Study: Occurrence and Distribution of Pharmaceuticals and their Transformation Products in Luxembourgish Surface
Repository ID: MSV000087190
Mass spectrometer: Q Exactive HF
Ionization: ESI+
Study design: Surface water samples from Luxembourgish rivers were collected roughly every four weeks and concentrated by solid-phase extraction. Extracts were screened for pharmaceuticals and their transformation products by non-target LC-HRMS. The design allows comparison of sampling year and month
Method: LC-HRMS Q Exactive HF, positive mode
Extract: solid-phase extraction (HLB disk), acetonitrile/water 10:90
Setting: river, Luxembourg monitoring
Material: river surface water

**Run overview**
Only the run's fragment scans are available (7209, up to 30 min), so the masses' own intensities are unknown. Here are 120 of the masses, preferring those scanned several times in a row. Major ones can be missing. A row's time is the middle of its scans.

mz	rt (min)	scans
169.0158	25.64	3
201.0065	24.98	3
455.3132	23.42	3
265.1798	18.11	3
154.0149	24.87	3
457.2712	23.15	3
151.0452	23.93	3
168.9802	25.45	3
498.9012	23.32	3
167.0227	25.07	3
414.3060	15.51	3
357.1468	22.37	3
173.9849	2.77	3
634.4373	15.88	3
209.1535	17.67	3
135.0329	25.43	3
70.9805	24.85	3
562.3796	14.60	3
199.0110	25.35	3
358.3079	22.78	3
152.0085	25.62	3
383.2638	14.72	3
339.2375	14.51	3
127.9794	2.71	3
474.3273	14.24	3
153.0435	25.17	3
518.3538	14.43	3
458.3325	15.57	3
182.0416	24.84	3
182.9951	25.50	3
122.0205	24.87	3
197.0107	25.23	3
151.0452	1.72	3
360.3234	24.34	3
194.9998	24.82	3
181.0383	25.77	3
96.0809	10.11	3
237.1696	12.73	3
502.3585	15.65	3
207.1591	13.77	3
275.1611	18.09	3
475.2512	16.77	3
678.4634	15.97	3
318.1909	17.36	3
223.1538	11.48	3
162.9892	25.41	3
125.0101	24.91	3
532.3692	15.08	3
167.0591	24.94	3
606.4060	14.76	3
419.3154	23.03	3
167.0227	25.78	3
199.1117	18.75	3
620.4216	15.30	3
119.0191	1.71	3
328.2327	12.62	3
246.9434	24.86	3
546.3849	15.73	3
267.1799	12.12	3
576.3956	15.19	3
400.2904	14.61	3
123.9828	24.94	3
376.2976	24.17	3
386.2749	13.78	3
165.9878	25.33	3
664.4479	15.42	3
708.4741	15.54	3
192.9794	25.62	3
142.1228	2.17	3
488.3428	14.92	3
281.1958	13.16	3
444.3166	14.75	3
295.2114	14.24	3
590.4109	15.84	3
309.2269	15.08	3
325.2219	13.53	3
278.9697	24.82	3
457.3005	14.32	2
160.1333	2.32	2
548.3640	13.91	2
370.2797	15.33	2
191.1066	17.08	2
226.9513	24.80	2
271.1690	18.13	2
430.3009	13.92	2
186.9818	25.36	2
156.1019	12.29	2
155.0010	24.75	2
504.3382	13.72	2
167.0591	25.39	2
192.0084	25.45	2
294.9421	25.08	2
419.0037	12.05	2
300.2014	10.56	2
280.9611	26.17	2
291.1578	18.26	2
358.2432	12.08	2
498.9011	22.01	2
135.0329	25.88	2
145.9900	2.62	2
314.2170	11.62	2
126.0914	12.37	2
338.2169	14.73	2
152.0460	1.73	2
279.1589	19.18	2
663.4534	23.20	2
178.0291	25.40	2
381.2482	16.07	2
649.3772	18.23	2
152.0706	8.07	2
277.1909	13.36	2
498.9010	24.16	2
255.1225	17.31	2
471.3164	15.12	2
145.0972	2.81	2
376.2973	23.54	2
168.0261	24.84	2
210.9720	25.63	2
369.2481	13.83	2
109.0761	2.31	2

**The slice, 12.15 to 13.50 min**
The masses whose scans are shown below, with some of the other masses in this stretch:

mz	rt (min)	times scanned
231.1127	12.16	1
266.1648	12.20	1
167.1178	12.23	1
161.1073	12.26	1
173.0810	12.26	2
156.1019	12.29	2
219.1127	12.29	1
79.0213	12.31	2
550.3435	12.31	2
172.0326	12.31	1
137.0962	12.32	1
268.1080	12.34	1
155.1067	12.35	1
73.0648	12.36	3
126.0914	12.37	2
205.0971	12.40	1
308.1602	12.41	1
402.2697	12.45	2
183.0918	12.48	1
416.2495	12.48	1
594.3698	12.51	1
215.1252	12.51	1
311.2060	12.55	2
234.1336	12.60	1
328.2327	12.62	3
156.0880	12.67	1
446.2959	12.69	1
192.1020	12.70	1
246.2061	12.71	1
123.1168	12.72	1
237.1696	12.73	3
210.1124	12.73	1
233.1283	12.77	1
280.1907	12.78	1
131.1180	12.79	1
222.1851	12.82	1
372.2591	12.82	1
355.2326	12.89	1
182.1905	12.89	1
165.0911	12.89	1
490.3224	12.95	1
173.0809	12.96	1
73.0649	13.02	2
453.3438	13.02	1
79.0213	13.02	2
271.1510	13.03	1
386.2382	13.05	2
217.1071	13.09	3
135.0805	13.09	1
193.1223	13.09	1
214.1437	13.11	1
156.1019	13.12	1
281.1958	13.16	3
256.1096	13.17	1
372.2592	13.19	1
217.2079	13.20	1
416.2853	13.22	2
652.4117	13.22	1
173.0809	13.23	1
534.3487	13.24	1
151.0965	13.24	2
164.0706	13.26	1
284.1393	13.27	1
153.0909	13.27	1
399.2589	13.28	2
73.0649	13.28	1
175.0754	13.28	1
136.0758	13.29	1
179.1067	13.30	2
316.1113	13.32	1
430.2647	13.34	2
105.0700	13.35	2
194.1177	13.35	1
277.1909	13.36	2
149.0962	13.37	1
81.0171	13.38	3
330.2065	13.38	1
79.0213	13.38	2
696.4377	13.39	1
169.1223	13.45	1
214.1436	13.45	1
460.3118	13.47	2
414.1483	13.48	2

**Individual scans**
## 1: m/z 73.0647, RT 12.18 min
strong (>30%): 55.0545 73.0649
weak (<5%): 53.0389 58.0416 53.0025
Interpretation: Likely formula C4H8O ([M+H]+, ion C4H9O+).
Candidates for C4H8O [M+H]+, with the chance of each:
  Butanone, CCC(C)=O: 0.47
  2-methylpropanal, CC(C)C=O: 0.11
  other: 0.42
Peak formulas, by exact mass:
  55.0545: C4H7+ (loss of H2O)
  73.0649: C4H9O+ precursor

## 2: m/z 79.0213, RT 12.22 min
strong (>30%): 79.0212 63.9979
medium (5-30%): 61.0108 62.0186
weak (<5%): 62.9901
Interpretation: [M+H]+ of C2H6OS: Dimethyl sulfoxide, C[S+](C)[O-].
Candidates for C2H6OS [M+H]+, with the chance of each:
  Dimethyl sulfoxide, C[S+](C)[O-]: 0.90
  other: 0.10
Peak formulas, by exact mass:
  61.0108: C2H5S+ (loss of H2O)
  79.0212: C2H7OS+ precursor

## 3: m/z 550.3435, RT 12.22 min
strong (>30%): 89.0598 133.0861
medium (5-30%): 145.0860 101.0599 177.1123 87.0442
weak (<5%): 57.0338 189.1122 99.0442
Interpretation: [M+NH4]+ of C23H48O13; a weak lead is OCCOCCOCCOCC(COCCOCCO)(COCCOCCO)COCCOCCO or something close to it.
Peak formulas, by exact mass:
  87.0442: C4H7O2+
  89.0598: C4H9O2+
  101.0599: C5H9O2+
  133.0861: C6H13O3+
  145.0860: C7H13O3+
  177.1123: C8H17O4+

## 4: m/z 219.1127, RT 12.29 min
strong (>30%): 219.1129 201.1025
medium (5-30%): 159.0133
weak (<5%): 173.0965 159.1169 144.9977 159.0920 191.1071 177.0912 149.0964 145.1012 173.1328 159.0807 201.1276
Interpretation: Likely formula C12H14N2O2 ([M+H]+, ion C12H15N2O2+).
Candidates for C12H14N2O2 [M+H]+, with the chance of each:
  3-(5,6-dimethyl-1H-benzimidazol-2-yl)propanoic acid, Cc1cc2nc(CCC(=O)O)[nH]c2cc1C: 0.17
  4-(1-methylbenzimidazol-2-yl)butanoic acid, Cn1c(CCCC(=O)O)nc2ccccc21: 0.03
  other: 0.80
Peak formulas, by exact mass:
  145.1012: C11H13+ (loss of CH2N2O2)
  149.0964: C10H13O+ (loss of C2H2N2O)
  159.0807: C11H11O+ (loss of CH4N2O)
  159.0920: C10H11N2+ (loss of C2H4O2)
  177.0912: C11H13O2+ (loss of CH2N2)
  201.1025: C12H13N2O+ (loss of H2O)
  219.1129: C12H15N2O2+ precursor

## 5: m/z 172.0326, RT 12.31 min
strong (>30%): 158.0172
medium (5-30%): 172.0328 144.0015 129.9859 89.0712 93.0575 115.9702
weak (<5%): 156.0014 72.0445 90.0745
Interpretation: Reads as metal adduct ion.

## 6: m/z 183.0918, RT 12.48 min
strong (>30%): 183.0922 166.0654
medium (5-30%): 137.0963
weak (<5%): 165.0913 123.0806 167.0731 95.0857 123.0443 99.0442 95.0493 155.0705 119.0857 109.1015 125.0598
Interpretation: Likely formula C12H10N2 ([M+H]+, ion C12H11N2+).
Peak formulas, by exact mass:
  166.0654: C12H8N+ (loss of NH3)
  167.0731: C12H9N+•
  183.0922: C12H11N2+ precursor

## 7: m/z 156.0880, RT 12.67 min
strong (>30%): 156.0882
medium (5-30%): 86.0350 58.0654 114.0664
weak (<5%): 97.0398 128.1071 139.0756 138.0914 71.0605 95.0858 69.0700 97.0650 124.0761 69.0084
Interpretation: C5H9N5O, [M+H]+: Atrazine-desisopropyl-2-hydroxy or an isomer (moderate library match). CCNc1nc(=O)nc(N)[nH]1.
Peak formulas, by exact mass:
  69.0084: C2HN2O+ (loss of C3H9N3)
  71.0605: C3H7N2+ (loss of C2H3N3O)
  97.0398: C4H5N2O+ (loss of CH5N3)
  114.0664: C4H8N3O+ (loss of CH2N2)
  156.0882: C5H10N5O+ precursor

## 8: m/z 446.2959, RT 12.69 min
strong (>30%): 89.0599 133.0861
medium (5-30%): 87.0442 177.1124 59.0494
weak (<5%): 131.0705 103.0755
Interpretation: Likely formula C19H40O10 ([M+NH4]+, ion C19H44NO10+). Likely class: Organooxygen compounds.
Candidates for C19H40O10 [M+NH4]+, with the chance of each:
  CC(O)COCCOCCOCCOCCOCCOCCOCCOCCO: 0.27
  CC(CO)OCCOCCOCCOCCOCCOCCOCCOCCO (in silico): 0.09
  nonaethylene glycol monomethyl ether, COCCOCCOCCOCCOCCOCCOCCOCCOCCO: 0.07
  OCCCOCCOCCOCCOCCOCCOCCOCCOCCO (in silico): 0.04
  other: 0.53
Peak formulas, by exact mass:
  59.0494: C3H7O+
  87.0442: C4H7O2+
  89.0599: C4H9O2+
  131.0705: C6H11O3+
  133.0861: C6H13O3+
  177.1124: C8H17O4+

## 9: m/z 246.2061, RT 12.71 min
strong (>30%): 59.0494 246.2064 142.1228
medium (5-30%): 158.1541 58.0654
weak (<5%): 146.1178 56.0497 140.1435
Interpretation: Ion formula C13H28NO3+; adduct and structure open.
Peak formulas, by exact mass:
  58.0654: C3H8N+
  59.0494: C3H7O+
  142.1228: C8H16NO+
  158.1541: C9H20NO+ (loss of C4H8O2)
  246.2064: C13H28NO3+ precursor

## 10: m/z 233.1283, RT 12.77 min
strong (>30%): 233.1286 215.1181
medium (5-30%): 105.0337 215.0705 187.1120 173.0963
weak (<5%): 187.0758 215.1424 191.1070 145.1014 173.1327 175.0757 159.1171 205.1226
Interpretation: Likely formula C13H16N2O2 ([M+H]+, ion C13H17N2O2+).
Candidates for C13H16N2O2 [M+H]+, with the chance of each:
  Pirmagrel, O=C(O)CCCCCc1cccc2cncn12: 0.14
  other: 0.86
Peak formulas, by exact mass:
  105.0337: C7H5O+
  145.1014: C11H13+ (loss of C2H4N2O2)
  159.1171: C12H15+ (loss of CH2N2O2)
  173.0963: C12H13O+ (loss of CH4N2O)
  175.0757: C11H11O2+ (loss of C2H6N2)
  187.0758: C12H11O2+ (loss of CH6N2)
  191.1070: C12H15O2+ (loss of CH2N2)
  215.1181: C13H15N2O+ (loss of H2O)
  233.1286: C13H17N2O2+ precursor

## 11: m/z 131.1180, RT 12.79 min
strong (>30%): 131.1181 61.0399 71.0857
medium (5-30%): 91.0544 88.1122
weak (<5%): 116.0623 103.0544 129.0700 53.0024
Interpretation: Likely formula C6H14N2O ([M+H]+, ion C6H15N2O+).
Peak formulas, by exact mass:
  71.0857: C5H11+ (loss of CH4N2O)
  88.1122: C5H14N+ (loss of HNCO)
  131.1181: C6H15N2O+ precursor

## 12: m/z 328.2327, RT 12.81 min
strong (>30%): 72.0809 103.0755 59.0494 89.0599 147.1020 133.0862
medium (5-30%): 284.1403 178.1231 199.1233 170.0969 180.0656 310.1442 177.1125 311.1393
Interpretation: Best ion formula, uncertain: C14H34NO7+.
Peak formulas, by exact mass:
  59.0494: C3H7O+
  89.0599: C4H9O2+
  103.0755: C5H11O2+
  133.0862: C6H13O3+
  147.1020: C7H15O3+
  177.1125: C8H17O4+
  178.1231: C11H16NO+

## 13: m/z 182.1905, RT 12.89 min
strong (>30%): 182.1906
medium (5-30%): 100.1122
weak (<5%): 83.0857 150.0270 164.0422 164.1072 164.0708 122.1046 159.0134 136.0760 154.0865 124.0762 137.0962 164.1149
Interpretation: Ion formula C12H24N+; adduct and structure open.
Peak formulas, by exact mass:
  83.0857: C6H11+ (loss of C6H13N)
  100.1122: C6H14N+ (loss of C6H10)
  182.1906: C12H24N+ precursor

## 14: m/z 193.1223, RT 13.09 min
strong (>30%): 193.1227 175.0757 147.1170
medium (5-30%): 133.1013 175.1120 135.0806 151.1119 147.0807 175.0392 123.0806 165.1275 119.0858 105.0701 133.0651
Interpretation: Ion formula C12H17O2+; adduct and structure open.
Peak formulas, by exact mass:
  105.0701: C8H9+ (loss of C4H8O2)
  119.0858: C9H11+ (loss of C3H6O2)
  123.0806: C8H11O+ (loss of C4H6O)
  133.0651: C9H9O+ (loss of C3H8O)
  133.1013: C10H13+ (loss of C2H4O2)
  135.0806: C9H11O+ (loss of C3H6O)
  147.0807: C10H11O+ (loss of C2H6O)
  147.1170: C11H15+ (loss of CH2O2)
  151.1119: C10H15O+ (loss of C2H2O)
  165.1275: C11H17O+ (loss of CO)
  175.1120: C12H15O+ (loss of H2O)
  193.1227: C12H17O2+ precursor

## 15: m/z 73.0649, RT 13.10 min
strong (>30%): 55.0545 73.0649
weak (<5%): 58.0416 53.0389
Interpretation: Likely formula C4H8O ([M+H]+, ion C4H9O+). Likely class: Organooxygen compounds.
Candidates for C4H8O [M+H]+, with the chance of each:
  Butanone, CCC(C)=O: 0.47
  2-methylpropanal, CC(C)C=O: 0.11
  other: 0.42
Peak formulas, by exact mass:
  55.0545: C4H7+ (loss of H2O)
  73.0649: C4H9O+ precursor

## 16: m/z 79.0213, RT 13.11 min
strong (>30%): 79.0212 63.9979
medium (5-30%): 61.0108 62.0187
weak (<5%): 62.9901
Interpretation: [M+H]+ of C2H6OS: Dimethyl sulfoxide, C[S+](C)[O-].
Candidates for C2H6OS [M+H]+, with the chance of each:
  Dimethyl sulfoxide, C[S+](C)[O-]: 0.90
  other: 0.10
Peak formulas, by exact mass:
  61.0108: C2H5S+ (loss of H2O)
  79.0212: C2H7OS+ precursor

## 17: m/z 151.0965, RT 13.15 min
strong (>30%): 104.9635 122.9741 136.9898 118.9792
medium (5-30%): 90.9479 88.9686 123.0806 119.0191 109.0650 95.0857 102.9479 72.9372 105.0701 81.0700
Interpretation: Likely formula C6H14O4 ([M+H]+, ion C6H15O4+). Some main peaks are unassigned, so the spectrum may be mixed.

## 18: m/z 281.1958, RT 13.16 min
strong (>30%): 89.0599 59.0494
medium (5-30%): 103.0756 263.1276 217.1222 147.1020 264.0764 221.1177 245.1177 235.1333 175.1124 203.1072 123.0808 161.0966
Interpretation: Likely formula C13H28O6 ([M+H]+, ion C13H29O6+).
Peak formulas, by exact mass:
  59.0494: C3H7O+
  89.0599: C4H9O2+
  103.0756: C5H11O2+
  123.0808: C8H11O+
  147.1020: C7H15O3+

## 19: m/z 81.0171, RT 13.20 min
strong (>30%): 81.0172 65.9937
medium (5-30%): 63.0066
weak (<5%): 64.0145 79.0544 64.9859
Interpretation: Precursor loses H2O to 63.0066. No formula scored well. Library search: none.

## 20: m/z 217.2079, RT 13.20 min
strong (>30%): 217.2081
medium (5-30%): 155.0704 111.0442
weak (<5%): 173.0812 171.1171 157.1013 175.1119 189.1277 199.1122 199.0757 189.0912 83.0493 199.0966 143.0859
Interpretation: No formula scored well. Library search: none.

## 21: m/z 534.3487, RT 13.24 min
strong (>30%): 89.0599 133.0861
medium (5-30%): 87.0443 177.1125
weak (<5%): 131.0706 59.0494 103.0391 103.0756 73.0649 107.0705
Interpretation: Likely formula C23H48O12 ([M+NH4]+, ion C23H52NO12+).
Peak formulas, by exact mass:
  59.0494: C3H7O+
  87.0443: C4H7O2+
  89.0599: C4H9O2+
  131.0706: C6H11O3+
  133.0861: C6H13O3+
  177.1125: C8H17O4+

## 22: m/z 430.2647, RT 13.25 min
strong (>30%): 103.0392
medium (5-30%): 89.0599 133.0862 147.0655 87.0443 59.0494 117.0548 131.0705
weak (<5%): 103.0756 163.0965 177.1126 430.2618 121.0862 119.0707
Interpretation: [M+NH4]+ of C18H36O10; best candidate, uncertain: CCOC(=O)COCCOCCOCCOCCOCCOCCOCCO.
Candidates for C18H36O10 [M+NH4]+, with the chance of each:
  CCOC(=O)COCCOCCOCCOCCOCCOCCOCCO: 0.69
  COC(=O)CCOCCOCCOCCOCCOCCOCCOCCO: 0.05
  other: 0.26
Peak formulas, by exact mass:
  59.0494: C3H7O+
  87.0443: C4H7O2+
  89.0599: C4H9O2+
  103.0392: C4H7O3+
  103.0756: C5H11O2+
  117.0548: C5H9O3+
  131.0705: C6H11O3+
  133.0862: C6H13O3+
  147.0655: C6H11O4+
  430.2618: C18H40NO10+ precursor

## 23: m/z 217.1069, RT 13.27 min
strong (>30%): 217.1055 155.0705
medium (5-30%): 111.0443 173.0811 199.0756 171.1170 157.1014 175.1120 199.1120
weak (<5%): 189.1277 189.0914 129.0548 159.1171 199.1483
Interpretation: Candidate ion formulas, none certain: C10H17O5+ 0.68. If right, neutral C10H16O5, [M+H]+. If C10H17O5+: fragment formulas: 173.0811 C8H13O4+, 155.0705 C8H11O3+, 129.0548 C6H9O3+, 111.0443 C6H7O2+. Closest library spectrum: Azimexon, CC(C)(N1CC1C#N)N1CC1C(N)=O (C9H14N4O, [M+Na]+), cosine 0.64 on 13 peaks; too weak to name it.

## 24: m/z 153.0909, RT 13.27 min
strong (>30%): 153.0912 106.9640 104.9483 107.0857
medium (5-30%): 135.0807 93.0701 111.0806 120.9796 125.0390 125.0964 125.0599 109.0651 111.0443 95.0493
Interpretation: Ion formula C9H13O2+; adduct and structure open.
Peak formulas, by exact mass:
  93.0701: C7H9+ (loss of C2H4O2)
  95.0493: C6H7O+ (loss of C3H6O)
  107.0857: C8H11+ (loss of CH2O2)
  109.0651: C7H9O+ (loss of C2H4O)
  111.0443: C6H7O2+ (loss of C3H6)
  111.0806: C7H11O+ (loss of C2H2O)
  125.0599: C7H9O2+ (loss of C2H4)
  125.0964: C8H13O+ (loss of CO)
  135.0807: C9H11O+ (loss of H2O)
  153.0912: C9H13O2+ precursor

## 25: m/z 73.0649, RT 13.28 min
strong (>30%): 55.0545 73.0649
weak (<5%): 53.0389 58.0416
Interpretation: Likely formula C4H8O ([M+H]+, ion C4H9O+).
Candidates for C4H8O [M+H]+, with the chance of each:
  Butanone, CCC(C)=O: 0.47
  2-methylpropanal, CC(C)C=O: 0.11
  other: 0.42
Peak formulas, by exact mass:
  55.0545: C4H7+ (loss of H2O)
  73.0649: C4H9O+ precursor

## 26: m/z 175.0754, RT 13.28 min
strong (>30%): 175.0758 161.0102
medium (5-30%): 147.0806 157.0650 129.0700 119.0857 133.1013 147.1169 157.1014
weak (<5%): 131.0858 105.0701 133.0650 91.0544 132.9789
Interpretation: Ion formula C11H11O2+; adduct and structure open.
Peak formulas, by exact mass:
  91.0544: C7H7+ (loss of C4H4O2)
  105.0701: C8H9+ (loss of C3H2O2)
  119.0857: C9H11+ (loss of C2O2)
  129.0700: C10H9+ (loss of CH2O2)
  131.0858: C10H11+ (loss of CO2)
  133.0650: C9H9O+ (loss of C2H2O)
  147.0806: C10H11O+ (loss of CO)
  157.0650: C11H9O+ (loss of H2O)
  175.0758: C11H11O2+ precursor

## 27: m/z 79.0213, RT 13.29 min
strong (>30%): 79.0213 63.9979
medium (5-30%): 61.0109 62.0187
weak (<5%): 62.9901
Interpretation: [M+H]+ of C2H6OS: Dimethyl sulfoxide, C[S+](C)[O-].
Candidates for C2H6OS [M+H]+, with the chance of each:
  Dimethyl sulfoxide, C[S+](C)[O-]: 0.90
  other: 0.10
Peak formulas, by exact mass:
  61.0109: C2H5S+ (loss of H2O)
  79.0213: C2H7OS+ precursor

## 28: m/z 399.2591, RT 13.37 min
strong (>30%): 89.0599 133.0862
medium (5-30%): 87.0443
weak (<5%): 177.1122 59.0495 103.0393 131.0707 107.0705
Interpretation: Likely formula C18H38O9 ([M+H]+, ion C18H39O9+). Likely class: Organooxygen compounds.
Peak formulas, by exact mass:
  59.0495: C3H7O+
  87.0443: C4H7O2+
  89.0599: C4H9O2+
  133.0862: C6H13O3+
  177.1122: C8H17O4+

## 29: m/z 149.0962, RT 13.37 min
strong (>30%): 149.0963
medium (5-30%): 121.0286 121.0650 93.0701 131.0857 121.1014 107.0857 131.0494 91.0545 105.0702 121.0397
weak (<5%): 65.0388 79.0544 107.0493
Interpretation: Ion formula C10H13O+; adduct and structure open.
Peak formulas, by exact mass:
  65.0388: C5H5+ (loss of C5H8O)
  79.0544: C6H7+ (loss of C4H6O)
  91.0545: C7H7+ (loss of C3H6O)
  93.0701: C7H9+ (loss of C3H4O)
  105.0702: C8H9+ (loss of C2H4O)
  107.0493: C7H7O+ (loss of C3H6)
  107.0857: C8H11+ (loss of C2H2O)
  121.0650: C8H9O+ (loss of C2H4)
  121.1014: C9H13+ (loss of CO)
  131.0857: C10H11+ (loss of H2O)
  149.0963: C10H13O+ precursor

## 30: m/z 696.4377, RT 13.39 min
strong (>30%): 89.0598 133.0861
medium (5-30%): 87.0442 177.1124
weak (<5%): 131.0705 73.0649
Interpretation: Likely HO-PEG15-OH, OCCOCCOCCOCCOCCOCCOCCOCCOCCOCCOCCOCCOCCOCCOCCO (C30H62O16, [M+NH4]+). Likely class: Organooxygen compounds.
Candidates for C30H62O16 [M+NH4]+, with the chance of each:
  HO-PEG15-OH, OCCOCCOCCOCCOCCOCCOCCOCCOCCOCCOCCOCCOCCOCCOCCO: 0.89
  other: 0.11
Peak formulas, by exact mass:
  87.0442: C4H7O2+
  89.0598: C4H9O2+
  133.0861: C6H13O3+
  177.1124: C8H17O4+

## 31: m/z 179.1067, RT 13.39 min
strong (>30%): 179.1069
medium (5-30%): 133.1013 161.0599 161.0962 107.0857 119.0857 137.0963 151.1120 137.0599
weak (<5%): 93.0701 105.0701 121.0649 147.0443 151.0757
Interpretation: Likely formula C11H14O2 ([M+H]+, ion C11H15O2+).
Candidates, with the chance of each:
  Loliolide, CC1(C)CC(O)CC2(C)OC(=O)C=C12 as [M+H-H2O]+: 0.19
  4a,7-dimethyl-6,8a-dihydro-5H-chromen-2-one, CC1=CC2OC(=O)C=CC2(C)CC1 as [M+H]+: 0.04
  other: 0.77
Peak formulas, by exact mass:
  93.0701: C7H9+ (loss of C4H6O2)
  105.0701: C8H9+ (loss of C3H6O2)
  107.0857: C8H11+ (loss of C3H4O2)
  119.0857: C9H11+ (loss of C2H4O2)
  121.0649: C8H9O+ (loss of C3H6O)
  133.1013: C10H13+ (loss of CH2O2)
  137.0599: C8H9O2+ (loss of C3H6)
  137.0963: C9H13O+ (loss of C2H2O)
  151.0757: C9H11O2+ (loss of C2H4)
  151.1120: C10H15O+ (loss of CO)
  161.0962: C11H13O+ (loss of H2O)
  179.1069: C11H15O2+ precursor

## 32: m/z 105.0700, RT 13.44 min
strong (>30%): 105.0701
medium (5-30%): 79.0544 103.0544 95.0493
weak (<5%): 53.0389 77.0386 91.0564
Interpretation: Ion formula C8H9+; adduct and structure open.

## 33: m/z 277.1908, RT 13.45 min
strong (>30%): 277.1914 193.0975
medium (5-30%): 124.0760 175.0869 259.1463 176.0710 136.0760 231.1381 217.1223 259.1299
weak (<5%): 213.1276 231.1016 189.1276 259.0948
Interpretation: Probably not a sample metabolite as such: calcium adduct ion, CaC10H29N4O2+.

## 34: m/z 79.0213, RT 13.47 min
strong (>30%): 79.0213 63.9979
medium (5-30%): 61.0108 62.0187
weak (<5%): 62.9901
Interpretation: [M+H]+ of C2H6OS: Dimethyl sulfoxide, C[S+](C)[O-].
Candidates for C2H6OS [M+H]+, with the chance of each:
  Dimethyl sulfoxide, C[S+](C)[O-]: 0.90
  other: 0.10
Peak formulas, by exact mass:
  61.0108: C2H5S+ (loss of H2O)
  79.0213: C2H7OS+ precursor

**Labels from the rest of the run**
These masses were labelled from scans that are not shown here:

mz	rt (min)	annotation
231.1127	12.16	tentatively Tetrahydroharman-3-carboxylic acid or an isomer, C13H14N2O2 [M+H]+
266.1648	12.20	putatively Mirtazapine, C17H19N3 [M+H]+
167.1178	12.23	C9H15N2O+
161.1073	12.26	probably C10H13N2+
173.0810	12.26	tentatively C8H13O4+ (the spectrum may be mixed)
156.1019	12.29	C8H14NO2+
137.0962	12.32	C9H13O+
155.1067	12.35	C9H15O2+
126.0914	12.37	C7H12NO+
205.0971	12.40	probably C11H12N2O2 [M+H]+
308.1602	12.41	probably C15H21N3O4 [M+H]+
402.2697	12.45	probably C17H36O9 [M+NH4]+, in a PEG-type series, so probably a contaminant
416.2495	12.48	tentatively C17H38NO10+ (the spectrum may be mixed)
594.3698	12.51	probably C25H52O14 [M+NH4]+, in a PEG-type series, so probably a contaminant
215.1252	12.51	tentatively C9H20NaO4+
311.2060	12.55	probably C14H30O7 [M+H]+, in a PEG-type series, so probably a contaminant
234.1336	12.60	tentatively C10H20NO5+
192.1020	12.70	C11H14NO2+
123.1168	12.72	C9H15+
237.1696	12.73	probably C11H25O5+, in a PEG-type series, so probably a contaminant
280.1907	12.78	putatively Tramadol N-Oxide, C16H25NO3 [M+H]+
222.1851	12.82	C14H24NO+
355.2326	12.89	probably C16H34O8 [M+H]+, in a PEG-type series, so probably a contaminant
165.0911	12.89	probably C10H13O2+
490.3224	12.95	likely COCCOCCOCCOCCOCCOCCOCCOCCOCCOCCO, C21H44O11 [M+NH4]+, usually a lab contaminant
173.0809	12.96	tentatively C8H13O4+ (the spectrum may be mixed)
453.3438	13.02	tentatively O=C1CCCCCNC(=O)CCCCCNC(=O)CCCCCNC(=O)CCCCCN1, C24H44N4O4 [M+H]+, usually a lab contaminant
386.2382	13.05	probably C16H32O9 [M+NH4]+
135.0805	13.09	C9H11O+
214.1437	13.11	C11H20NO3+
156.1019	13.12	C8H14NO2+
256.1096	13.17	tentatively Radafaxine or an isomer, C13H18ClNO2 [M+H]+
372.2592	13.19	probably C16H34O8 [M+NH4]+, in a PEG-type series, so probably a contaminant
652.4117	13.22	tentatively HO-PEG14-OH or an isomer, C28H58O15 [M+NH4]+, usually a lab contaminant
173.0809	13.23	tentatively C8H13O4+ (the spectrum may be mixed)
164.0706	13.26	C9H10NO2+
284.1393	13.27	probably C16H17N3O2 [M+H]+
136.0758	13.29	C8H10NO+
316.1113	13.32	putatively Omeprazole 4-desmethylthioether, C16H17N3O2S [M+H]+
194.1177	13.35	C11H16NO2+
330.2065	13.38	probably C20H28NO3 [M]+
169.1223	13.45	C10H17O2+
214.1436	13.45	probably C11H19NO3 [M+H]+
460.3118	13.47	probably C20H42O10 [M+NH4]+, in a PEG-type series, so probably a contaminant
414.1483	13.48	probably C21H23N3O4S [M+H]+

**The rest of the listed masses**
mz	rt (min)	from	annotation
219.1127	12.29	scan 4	probably C12H14N2O2 [M+H]+
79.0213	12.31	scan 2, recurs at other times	Dimethyl sulfoxide, C2H6OS [M+H]+, usually a lab contaminant (perhaps background, or a peak's tail)
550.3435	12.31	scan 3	tentatively OCCOCCOCCOCC(COCCOCCO)(COCCOCCO)COCCOCCO or an isomer, C23H48O13 [M+NH4]+, usually a lab contaminant
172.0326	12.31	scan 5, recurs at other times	probably a metal adduct ion (perhaps background, or a peak's tail)
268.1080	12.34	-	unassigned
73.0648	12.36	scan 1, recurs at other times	probably C4H8O [M+H]+ (perhaps background, or a peak's tail)
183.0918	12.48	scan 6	probably C12H10N2 [M+H]+
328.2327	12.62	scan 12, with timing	probably [M+NH4]+ of the molecule that gives 311.2060 (C14H30O7), in a PEG-type series, so probably a contaminant
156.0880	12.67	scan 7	tentatively Atrazine-desisopropyl-2-hydroxy or an isomer, C5H9N5O [M+H]+
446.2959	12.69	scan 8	probably C19H40O10 [M+NH4]+, in a PEG-type series, so probably a contaminant
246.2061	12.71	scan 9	C13H28NO3+
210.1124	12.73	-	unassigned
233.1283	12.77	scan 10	probably C13H16N2O2 [M+H]+
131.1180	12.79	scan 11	probably C6H14N2O [M+H]+
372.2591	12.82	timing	probably [M+NH4]+ of the molecule that gives 355.2326 (C16H34O8), in a PEG-type series, so probably a contaminant
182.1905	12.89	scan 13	C12H24N+
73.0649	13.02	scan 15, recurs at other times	probably C4H8O [M+H]+ (perhaps background, or a peak's tail)
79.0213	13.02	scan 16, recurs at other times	Dimethyl sulfoxide, C2H6OS [M+H]+, usually a lab contaminant (perhaps background, or a peak's tail)
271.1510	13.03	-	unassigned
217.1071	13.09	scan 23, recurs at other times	unassigned (perhaps background, or a peak's tail)
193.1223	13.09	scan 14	C12H17O2+
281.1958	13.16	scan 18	probably C13H28O6 [M+H]+, in a PEG-type series, so probably a contaminant
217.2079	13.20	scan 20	unassigned
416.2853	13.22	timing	probably [M+NH4]+ of the molecule that gives 399.2589 (C18H38O9), in a PEG-type series, so probably a contaminant
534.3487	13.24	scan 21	probably C23H48O12 [M+NH4]+, in a PEG-type series, so probably a contaminant
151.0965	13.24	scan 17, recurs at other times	probably C6H14O4 [M+H]+ (the spectrum may be mixed) (perhaps background, or a peak's tail)
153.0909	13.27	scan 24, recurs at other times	C9H13O2+ (perhaps background, or a peak's tail)
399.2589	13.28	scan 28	probably C18H38O9 [M+H]+, in a PEG-type series, so probably a contaminant
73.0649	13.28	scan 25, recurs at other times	probably C4H8O [M+H]+ (perhaps background, or a peak's tail)
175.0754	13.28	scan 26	C11H11O2+
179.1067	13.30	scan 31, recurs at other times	probably C11H14O2 [M+H]+ (perhaps background, or a peak's tail)
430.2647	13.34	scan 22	tentatively CCOC(=O)COCCOCCOCCOCCOCCOCCOCCO, C18H36O10 [M+NH4]+, usually a lab contaminant
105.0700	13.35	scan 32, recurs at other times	probably C8H9+ (perhaps background, or a peak's tail)
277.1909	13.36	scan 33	probably a calcium adduct ion
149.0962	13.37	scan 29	C10H13O+
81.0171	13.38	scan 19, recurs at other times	unassigned (perhaps background, or a peak's tail)
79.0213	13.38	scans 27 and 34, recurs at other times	Dimethyl sulfoxide, C2H6OS [M+H]+, usually a lab contaminant (perhaps background, or a peak's tail)
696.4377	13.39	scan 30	likely HO-PEG15-OH, C30H62O16 [M+NH4]+, usually a lab contaminant

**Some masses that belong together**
- At 12.55 min, 2 masses probably come from one molecule, C14H30O7, in a PEG-type series, so probably a contaminant: 311.2060 [M+H]+ and 328.2327 [M+NH4]+.
- At 12.89 min, 2 masses probably come from one molecule, C16H34O8, in a PEG-type series, so probably a contaminant: 355.2326 [M+H]+ and 372.2591 [M+NH4]+.
- At 13.28 min, 2 masses probably come from one molecule, C18H38O9, in a PEG-type series, so probably a contaminant: 399.2589 [M+H]+ and 416.2853 [M+NH4]+.